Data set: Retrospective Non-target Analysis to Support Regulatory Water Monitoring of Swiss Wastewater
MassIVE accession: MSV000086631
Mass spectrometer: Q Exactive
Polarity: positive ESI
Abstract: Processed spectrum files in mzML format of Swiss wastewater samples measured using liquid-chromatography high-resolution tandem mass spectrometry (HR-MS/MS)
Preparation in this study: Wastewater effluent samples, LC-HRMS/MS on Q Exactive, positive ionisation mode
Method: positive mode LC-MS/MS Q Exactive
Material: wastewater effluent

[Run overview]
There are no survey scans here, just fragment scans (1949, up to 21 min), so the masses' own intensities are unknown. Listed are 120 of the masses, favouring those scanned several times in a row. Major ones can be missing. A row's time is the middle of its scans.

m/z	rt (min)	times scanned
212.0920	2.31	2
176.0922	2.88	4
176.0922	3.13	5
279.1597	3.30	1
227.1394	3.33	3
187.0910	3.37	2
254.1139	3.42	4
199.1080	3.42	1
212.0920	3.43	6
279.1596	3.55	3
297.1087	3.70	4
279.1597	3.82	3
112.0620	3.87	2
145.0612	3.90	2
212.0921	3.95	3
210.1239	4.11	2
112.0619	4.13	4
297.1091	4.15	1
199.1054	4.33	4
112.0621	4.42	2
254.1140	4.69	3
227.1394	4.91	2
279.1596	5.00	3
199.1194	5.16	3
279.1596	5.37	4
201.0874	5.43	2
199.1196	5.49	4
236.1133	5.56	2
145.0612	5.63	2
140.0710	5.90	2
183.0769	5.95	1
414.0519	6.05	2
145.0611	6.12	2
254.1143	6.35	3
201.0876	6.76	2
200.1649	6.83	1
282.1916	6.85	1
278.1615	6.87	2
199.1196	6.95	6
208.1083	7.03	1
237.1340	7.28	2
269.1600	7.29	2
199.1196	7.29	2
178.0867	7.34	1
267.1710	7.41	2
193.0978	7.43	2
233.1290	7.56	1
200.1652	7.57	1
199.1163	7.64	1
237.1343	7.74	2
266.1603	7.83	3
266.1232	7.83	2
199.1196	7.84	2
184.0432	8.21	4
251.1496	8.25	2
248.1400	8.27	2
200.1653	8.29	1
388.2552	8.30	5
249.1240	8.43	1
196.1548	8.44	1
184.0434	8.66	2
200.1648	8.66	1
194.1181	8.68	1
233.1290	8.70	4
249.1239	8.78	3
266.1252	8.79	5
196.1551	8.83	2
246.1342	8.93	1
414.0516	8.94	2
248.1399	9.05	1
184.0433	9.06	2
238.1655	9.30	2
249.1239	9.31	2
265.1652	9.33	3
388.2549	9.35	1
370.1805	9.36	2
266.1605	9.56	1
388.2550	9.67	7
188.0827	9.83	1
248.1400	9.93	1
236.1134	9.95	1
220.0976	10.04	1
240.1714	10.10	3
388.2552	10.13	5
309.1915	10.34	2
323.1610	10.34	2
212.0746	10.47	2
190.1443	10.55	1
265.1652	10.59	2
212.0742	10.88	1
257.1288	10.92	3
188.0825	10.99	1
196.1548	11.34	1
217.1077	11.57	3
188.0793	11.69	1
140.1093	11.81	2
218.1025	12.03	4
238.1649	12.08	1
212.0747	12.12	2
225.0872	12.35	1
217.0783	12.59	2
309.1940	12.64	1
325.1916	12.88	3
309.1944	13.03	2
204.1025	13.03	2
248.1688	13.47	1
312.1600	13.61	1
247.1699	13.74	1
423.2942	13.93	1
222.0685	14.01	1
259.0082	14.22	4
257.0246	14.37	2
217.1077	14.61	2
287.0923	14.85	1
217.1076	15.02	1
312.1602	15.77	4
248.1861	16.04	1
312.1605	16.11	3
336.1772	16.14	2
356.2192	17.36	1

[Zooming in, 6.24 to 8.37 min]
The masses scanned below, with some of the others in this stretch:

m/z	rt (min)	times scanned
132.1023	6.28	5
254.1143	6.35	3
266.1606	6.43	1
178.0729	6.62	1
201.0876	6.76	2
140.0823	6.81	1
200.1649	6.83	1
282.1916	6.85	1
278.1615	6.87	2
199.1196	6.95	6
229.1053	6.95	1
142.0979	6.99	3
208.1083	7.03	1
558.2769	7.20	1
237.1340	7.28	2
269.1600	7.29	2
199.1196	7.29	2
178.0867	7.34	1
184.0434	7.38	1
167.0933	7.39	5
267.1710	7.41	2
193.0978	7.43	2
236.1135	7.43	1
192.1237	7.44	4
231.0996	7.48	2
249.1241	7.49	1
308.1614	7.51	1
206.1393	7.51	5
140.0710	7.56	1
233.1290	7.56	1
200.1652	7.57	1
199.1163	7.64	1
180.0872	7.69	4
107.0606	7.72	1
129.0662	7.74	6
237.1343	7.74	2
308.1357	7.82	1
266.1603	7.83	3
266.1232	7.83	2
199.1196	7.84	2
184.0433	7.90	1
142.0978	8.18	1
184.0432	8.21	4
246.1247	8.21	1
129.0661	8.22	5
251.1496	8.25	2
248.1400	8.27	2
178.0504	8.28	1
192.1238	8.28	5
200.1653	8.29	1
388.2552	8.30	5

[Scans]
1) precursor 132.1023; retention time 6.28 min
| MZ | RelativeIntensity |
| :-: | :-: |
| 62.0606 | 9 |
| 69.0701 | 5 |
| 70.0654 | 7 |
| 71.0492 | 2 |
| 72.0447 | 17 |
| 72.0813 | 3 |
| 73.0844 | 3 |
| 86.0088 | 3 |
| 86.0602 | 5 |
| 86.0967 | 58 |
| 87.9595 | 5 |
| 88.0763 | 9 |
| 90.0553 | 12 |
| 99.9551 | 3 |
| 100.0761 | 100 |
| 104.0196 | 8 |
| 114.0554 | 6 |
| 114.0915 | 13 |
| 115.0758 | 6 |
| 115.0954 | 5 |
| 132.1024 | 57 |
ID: Likely formula C6H13NO2 ([M+H]+, ion C6H14NO2+).
Structure candidates for C6H13NO2 [M+H]+, most likely first:
Leucine, CC(C)CC(N)C(=O)O 0.13
NAE 4:0, CCCC(=O)NCCO 0.05
N-(2-hydroxyethyl)-2-methylpropanamide, CC(C)C(=O)NCCO 0.03
other 0.79
Peaks:
132.1024: precursor
115.0758: C6H11O2+
114.0915: C6H12NO+
100.0761: C5H10NO+
90.0553: C3H8NO2+
88.0763: C4H10NO+
86.0967: C5H12N+
86.0602: C4H8NO+
72.0447: C3H6NO+
70.0654: C4H8N+
69.0701: C5H9+
62.0606: C2H8NO+

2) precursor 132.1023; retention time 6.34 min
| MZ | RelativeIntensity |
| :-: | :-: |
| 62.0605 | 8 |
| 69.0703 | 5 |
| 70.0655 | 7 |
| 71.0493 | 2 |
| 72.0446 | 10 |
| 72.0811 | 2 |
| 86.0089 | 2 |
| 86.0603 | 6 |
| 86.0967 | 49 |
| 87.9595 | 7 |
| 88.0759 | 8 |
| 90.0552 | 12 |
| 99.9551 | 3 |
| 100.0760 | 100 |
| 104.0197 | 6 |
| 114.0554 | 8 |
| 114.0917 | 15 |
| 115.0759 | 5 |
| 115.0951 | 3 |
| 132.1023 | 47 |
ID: Likely formula C6H13NO2 ([M+H]+, ion C6H14NO2+).
Structure candidates for C6H13NO2 [M+H]+, most likely first:
Leucine, CC(C)CC(N)C(=O)O 0.13
NAE 4:0, CCCC(=O)NCCO 0.05
N-(2-hydroxyethyl)-2-methylpropanamide, CC(C)C(=O)NCCO 0.03
other 0.79
Peaks:
132.1023: precursor
115.0759: C6H11O2+
114.0917: C6H12NO+
100.0760: C5H10NO+
90.0552: C3H8NO2+
88.0759: C4H10NO+
86.0967: C5H12N+
86.0603: C4H8NO+
72.0446: C3H6NO+
70.0655: C4H8N+
69.0703: C5H9+
62.0605: C2H8NO+

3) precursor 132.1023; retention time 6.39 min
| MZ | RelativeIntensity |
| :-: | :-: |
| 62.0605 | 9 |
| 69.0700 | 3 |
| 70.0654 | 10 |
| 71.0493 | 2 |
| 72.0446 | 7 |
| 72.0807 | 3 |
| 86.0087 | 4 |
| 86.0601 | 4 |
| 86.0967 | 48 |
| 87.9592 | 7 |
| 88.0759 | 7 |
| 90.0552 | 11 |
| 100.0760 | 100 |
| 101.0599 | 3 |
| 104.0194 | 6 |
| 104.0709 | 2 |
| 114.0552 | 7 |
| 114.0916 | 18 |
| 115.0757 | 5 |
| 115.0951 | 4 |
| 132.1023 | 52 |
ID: Likely formula C6H13NO2 ([M+H]+, ion C6H14NO2+).
Structure candidates for C6H13NO2 [M+H]+, most likely first:
Leucine, CC(C)CC(N)C(=O)O 0.13
NAE 4:0, CCCC(=O)NCCO 0.05
N-(2-hydroxyethyl)-2-methylpropanamide, CC(C)C(=O)NCCO 0.03
other 0.79
Peaks:
132.1023: precursor
115.0757: C6H11O2+
114.0916: C6H12NO+
100.0760: C5H10NO+
90.0552: C3H8NO2+
88.0759: C4H10NO+
86.0967: C5H12N+
86.0601: C4H8NO+
72.0446: C3H6NO+
70.0654: C4H8N+
62.0605: C2H8NO+

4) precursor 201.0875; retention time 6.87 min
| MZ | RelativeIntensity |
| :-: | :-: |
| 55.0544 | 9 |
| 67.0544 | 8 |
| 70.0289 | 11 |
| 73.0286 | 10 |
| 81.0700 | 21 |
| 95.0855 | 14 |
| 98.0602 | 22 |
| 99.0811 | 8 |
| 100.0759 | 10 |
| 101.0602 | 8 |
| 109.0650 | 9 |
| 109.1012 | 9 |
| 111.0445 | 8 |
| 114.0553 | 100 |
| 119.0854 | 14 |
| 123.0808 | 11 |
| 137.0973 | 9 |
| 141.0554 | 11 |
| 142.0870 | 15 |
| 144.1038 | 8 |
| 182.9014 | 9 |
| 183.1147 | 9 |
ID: Ion formula C8H13N2O4+; adduct and structure open.
Peaks:
142.0870: C7H12NO2+
141.0554: C7H9O3+
114.0553: C5H8NO2+
111.0445: C6H7O2+
109.0650: C7H9O+
101.0602: C5H9O2+
100.0759: C5H10NO+
99.0811: C6H11O+
98.0602: C5H8NO+
95.0855: C7H11+
81.0700: C6H9+
73.0286: C3H5O2+
70.0289: C3H4NO+
67.0544: C5H7+
55.0544: C4H7+

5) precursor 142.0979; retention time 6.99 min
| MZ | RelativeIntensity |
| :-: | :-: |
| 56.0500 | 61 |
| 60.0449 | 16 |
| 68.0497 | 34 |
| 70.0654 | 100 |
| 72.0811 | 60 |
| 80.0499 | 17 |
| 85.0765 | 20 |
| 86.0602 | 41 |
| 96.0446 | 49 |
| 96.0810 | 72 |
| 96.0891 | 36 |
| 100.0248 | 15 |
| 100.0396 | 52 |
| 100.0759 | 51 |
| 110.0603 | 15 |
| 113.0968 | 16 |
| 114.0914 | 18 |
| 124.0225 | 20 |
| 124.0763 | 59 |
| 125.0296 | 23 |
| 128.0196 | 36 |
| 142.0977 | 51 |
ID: Ion formula C6H12N3O+; adduct and structure open. Possibly formed in the source.
Peaks:
142.0977: precursor
100.0759: C5H10NO+
96.0446: C5H6NO+
86.0602: C4H8NO+
85.0765: C4H9N2+
80.0499: C5H6N+
72.0811: C4H10N+
70.0654: C4H8N+
68.0497: C4H6N+
60.0449: C2H6NO+
56.0500: C3H6N+

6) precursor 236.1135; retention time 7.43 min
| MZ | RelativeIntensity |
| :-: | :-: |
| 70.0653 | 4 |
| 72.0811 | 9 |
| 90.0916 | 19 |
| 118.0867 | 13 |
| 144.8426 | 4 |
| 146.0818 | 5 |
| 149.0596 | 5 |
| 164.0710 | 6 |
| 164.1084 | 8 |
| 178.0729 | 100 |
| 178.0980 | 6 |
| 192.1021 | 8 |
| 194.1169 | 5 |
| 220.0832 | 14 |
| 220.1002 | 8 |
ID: By mass alone: 118.0867 C5H12NO2+, 90.0916 C4H12NO+, 72.0811 C4H10N+.

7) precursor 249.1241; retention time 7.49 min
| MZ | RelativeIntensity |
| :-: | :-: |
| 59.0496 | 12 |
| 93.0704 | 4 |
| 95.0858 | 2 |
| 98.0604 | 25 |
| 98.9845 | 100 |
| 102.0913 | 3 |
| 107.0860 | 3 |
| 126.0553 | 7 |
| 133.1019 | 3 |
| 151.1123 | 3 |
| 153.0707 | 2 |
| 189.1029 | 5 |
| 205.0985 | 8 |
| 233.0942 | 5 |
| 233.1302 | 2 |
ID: By mass alone: 126.0553 C6H8NO2+, 98.0604 C5H8NO+, 59.0496 C3H7O+.

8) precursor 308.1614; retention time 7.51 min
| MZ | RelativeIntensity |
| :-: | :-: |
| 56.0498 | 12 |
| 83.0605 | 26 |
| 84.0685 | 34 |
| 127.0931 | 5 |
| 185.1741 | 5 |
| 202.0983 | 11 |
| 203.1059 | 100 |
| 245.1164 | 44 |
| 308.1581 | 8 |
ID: Level 4: C15H21N3O4 | [M+H]+.
Peaks:
308.1581: precursor
245.1164: C13H15N3O2+•
203.1059: C11H13N3O+•
202.0983: C11H12N3O+
83.0605: C4H7N2+
56.0498: C3H6N+

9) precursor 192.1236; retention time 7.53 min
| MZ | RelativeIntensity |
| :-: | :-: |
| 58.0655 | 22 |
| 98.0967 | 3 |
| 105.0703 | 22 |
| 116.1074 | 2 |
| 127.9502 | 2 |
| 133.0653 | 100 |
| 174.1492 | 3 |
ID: Ion formula probably C8H18NO4+. The call may need more than this one scan.

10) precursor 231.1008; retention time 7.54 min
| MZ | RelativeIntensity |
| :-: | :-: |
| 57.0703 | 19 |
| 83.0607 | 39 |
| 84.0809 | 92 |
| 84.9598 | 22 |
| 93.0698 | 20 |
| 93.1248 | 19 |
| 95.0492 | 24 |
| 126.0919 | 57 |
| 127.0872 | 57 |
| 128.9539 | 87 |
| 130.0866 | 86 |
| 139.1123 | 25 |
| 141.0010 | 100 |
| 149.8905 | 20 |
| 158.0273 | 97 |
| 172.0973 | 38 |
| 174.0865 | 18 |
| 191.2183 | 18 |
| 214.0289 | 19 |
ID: By mass alone: 139.1123 C9H15O+, 127.0872 C6H11N2O+, 126.0919 C7H12NO+, 95.0492 C6H7O+, 93.0698 C7H9+, 84.0809 C5H10N+, 83.0607 C4H7N2+, 57.0703 C4H9+. Possible markers: 84.0809 (lysine or pipecolate immonium).

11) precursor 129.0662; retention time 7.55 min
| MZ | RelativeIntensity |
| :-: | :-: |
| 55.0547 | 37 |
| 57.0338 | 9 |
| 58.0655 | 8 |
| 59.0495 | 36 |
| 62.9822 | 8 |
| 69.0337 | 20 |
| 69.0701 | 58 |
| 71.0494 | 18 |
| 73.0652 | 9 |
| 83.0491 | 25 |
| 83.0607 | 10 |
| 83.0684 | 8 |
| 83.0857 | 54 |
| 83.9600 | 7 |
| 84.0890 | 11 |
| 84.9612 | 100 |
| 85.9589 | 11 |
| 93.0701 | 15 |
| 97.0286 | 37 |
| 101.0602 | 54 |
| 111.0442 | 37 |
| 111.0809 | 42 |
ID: Ion formula C5H9N2O2+; adduct and structure open.

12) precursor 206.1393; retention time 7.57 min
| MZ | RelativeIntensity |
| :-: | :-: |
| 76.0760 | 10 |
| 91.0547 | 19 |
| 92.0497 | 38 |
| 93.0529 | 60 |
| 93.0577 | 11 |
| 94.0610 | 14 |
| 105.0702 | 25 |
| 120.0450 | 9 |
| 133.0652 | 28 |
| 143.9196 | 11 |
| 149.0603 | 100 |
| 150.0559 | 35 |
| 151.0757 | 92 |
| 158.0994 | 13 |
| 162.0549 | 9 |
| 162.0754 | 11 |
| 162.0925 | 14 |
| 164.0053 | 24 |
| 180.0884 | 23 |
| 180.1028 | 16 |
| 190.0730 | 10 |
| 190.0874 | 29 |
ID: Ion formula probably C9H20NO4+. The call may need more than this one scan. Some main peaks are unassigned, so the spectrum may be mixed.

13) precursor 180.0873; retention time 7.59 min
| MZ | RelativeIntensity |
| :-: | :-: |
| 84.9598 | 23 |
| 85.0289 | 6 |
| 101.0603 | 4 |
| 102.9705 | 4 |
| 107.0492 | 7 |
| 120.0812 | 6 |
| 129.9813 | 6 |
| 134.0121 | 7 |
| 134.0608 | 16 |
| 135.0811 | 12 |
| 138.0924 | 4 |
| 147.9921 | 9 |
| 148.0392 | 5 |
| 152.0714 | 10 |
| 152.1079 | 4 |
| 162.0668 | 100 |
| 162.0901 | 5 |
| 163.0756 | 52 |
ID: No annotation.

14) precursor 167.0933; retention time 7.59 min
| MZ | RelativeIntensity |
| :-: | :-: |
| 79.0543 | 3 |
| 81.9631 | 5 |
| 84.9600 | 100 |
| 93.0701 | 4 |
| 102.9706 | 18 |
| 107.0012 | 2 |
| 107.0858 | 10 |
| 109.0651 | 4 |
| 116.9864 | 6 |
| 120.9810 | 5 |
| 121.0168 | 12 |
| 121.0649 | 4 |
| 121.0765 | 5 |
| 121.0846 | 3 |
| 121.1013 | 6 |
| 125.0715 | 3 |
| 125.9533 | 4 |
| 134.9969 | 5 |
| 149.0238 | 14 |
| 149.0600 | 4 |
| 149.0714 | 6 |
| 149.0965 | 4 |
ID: Ion formula probably C7H11N4O+. The call may need more than this one scan. Some main peaks are unassigned, so the spectrum may be mixed.

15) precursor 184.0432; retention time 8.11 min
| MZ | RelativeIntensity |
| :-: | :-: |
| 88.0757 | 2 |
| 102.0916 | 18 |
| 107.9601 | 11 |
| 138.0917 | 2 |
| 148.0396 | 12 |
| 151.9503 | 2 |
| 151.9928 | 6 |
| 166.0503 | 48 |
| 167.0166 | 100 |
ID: Neutral losses: NH3 to 167.0166.

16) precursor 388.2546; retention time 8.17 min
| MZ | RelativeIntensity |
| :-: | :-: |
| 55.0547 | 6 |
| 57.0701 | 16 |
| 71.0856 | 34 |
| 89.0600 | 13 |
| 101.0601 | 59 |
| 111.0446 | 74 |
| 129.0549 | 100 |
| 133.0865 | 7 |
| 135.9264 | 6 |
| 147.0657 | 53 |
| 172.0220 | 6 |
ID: Likely magnesium adduct ion: MgC18H38NO6+.

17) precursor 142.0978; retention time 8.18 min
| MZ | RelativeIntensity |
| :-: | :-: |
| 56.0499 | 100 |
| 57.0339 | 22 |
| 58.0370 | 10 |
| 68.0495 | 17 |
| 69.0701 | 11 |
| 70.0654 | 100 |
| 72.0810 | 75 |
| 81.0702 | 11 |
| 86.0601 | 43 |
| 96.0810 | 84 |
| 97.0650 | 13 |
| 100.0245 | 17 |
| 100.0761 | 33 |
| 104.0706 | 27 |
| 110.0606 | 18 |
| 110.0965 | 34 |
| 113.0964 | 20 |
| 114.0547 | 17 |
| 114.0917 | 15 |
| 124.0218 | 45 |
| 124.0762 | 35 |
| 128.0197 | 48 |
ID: Likely formula C6H11N3O ([M+H]+, ion C6H12N3O+).
Peaks:
100.0761: C5H10NO+
86.0601: C4H8NO+
72.0810: C4H10N+
70.0654: C4H8N+
69.0701: C5H9+
68.0495: C4H6N+
57.0339: C3H5O+
56.0499: C3H6N+

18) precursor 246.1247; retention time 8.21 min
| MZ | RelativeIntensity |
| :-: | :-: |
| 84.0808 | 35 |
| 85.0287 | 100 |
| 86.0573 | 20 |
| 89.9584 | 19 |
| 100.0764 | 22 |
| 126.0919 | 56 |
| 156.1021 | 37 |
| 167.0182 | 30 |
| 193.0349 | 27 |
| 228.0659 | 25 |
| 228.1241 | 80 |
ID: By mass alone: 156.1021 C8H14NO2+, 126.0919 C7H12NO+, 100.0764 C5H10NO+, 85.0287 C4H5O2+, 84.0808 C5H10N+. Possible markers: 84.0808 (lysine or pipecolate immonium).

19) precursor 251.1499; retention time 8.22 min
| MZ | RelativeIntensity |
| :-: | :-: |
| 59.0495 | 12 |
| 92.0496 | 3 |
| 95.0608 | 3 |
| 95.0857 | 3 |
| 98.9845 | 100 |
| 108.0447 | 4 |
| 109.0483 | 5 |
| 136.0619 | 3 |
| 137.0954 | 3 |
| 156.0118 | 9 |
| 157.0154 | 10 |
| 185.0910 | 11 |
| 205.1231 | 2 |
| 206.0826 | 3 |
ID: Ion formula C11H23O6+; adduct and structure open. A better scan would help confirm this. Some main peaks are unassigned, so the spectrum may be mixed.

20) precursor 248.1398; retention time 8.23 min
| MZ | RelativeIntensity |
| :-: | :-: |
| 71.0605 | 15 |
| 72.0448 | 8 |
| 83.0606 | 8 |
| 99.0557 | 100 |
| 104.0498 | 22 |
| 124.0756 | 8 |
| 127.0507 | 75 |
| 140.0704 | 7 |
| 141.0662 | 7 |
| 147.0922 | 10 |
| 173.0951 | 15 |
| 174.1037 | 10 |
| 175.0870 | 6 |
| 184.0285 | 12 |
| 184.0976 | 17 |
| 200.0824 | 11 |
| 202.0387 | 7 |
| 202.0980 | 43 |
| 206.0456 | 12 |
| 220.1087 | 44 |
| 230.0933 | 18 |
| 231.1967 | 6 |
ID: Neutral losses: C2H4 to 220.1087, C2H6O to 202.0980. By mass alone: 147.0922 C9H11N2+, 141.0662 C6H9N2O2+, 127.0507 C5H7N2O2+, 104.0498 C7H6N+, 99.0557 C4H7N2O+, 83.0606 C4H7N2+, 72.0448 C3H6NO+, 71.0605 C3H7N2+. Tentative formulas, best first: C13H18N3O2+, score 0.43.

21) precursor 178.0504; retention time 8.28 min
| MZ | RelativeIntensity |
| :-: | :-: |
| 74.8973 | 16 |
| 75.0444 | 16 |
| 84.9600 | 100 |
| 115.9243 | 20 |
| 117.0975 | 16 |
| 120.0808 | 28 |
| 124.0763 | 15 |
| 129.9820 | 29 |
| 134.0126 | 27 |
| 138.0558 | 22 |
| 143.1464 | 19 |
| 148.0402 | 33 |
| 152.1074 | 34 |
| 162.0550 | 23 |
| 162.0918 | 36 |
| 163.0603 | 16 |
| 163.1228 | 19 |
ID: Neutral losses: CH2O to 148.0402. By mass alone: 138.0558 C7H8NO2+.

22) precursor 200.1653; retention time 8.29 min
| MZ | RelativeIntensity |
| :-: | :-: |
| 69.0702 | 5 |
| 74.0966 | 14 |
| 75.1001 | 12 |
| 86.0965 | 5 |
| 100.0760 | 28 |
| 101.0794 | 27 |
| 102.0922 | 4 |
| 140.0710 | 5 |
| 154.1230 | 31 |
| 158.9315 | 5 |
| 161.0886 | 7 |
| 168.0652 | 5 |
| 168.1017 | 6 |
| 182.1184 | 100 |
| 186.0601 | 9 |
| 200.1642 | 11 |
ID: Likely formula C11H21NO2 ([M+H]+, ion C11H22NO2+).

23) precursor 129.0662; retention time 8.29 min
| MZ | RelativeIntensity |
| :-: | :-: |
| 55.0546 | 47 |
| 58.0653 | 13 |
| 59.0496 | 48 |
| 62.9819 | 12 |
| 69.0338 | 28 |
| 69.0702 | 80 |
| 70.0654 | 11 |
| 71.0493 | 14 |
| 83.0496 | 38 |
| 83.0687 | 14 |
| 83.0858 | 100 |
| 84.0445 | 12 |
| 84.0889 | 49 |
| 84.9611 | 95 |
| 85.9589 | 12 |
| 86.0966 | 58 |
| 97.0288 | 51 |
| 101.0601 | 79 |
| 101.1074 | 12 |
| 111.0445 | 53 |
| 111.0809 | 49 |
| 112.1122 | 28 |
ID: Ion formula C5H9N2O2+; adduct and structure open.

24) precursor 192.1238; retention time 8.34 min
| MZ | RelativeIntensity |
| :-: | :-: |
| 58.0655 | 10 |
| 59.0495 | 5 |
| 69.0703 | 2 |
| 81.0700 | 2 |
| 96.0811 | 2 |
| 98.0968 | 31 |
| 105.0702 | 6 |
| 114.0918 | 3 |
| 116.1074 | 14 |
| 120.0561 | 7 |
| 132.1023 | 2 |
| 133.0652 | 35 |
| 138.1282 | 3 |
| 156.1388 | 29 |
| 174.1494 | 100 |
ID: Ion formula probably C8H18NO4+. The call may need more than this one scan.

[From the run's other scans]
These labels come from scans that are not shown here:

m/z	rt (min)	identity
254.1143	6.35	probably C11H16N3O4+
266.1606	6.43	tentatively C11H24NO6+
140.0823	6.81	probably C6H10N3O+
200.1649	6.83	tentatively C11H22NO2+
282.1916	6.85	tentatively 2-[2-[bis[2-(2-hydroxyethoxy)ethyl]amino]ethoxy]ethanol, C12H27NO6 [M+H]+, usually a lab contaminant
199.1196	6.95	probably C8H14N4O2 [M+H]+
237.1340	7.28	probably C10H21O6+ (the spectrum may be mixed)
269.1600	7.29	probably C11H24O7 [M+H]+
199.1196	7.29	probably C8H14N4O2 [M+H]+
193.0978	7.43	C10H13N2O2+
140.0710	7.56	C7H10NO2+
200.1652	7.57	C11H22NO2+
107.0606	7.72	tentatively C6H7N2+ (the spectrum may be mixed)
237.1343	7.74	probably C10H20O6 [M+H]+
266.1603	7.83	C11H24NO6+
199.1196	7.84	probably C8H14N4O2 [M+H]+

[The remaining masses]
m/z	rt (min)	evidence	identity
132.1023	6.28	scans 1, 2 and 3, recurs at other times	probably C6H13NO2 [M+H]+ (perhaps background, or a peak's tail)
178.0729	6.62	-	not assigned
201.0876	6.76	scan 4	C8H13N2O4+
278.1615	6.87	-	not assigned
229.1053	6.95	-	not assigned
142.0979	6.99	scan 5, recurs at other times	C6H12N3O+ (perhaps background, or a peak's tail)
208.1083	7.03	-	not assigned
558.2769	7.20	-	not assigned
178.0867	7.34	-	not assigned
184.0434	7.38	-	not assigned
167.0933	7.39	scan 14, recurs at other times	tentatively C7H11N4O+ (the spectrum may be mixed) (perhaps background, or a peak's tail)
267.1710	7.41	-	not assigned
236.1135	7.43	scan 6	not assigned
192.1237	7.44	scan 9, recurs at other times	tentatively C8H18NO4+ (perhaps background, or a peak's tail)
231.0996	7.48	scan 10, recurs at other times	not assigned (perhaps background, or a peak's tail)
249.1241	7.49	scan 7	not assigned
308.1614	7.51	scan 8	probably C15H21N3O4 [M+H]+
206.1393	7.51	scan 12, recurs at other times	tentatively C9H20NO4+ (the spectrum may be mixed) (perhaps background, or a peak's tail)
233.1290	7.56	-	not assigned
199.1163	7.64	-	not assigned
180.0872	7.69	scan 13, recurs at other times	not assigned (perhaps background, or a peak's tail)
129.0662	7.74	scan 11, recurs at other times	probably C5H9N2O2+ (perhaps background, or a peak's tail)
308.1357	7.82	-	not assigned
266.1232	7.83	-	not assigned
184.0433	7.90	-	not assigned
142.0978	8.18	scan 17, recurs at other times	probably C6H11N3O [M+H]+ (perhaps background, or a peak's tail)
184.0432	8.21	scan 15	not assigned
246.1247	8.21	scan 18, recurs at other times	not assigned (perhaps background, or a peak's tail)
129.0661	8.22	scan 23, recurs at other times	probably C5H9N2O2+ (perhaps background, or a peak's tail)
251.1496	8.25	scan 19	probably C11H23O6+ (the spectrum may be mixed)
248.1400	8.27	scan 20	not assigned
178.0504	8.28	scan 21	not assigned
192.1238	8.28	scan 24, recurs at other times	tentatively C8H18NO4+ (perhaps background, or a peak's tail)
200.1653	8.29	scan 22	probably C11H21NO2 [M+H]+
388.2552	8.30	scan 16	probably a magnesium adduct ion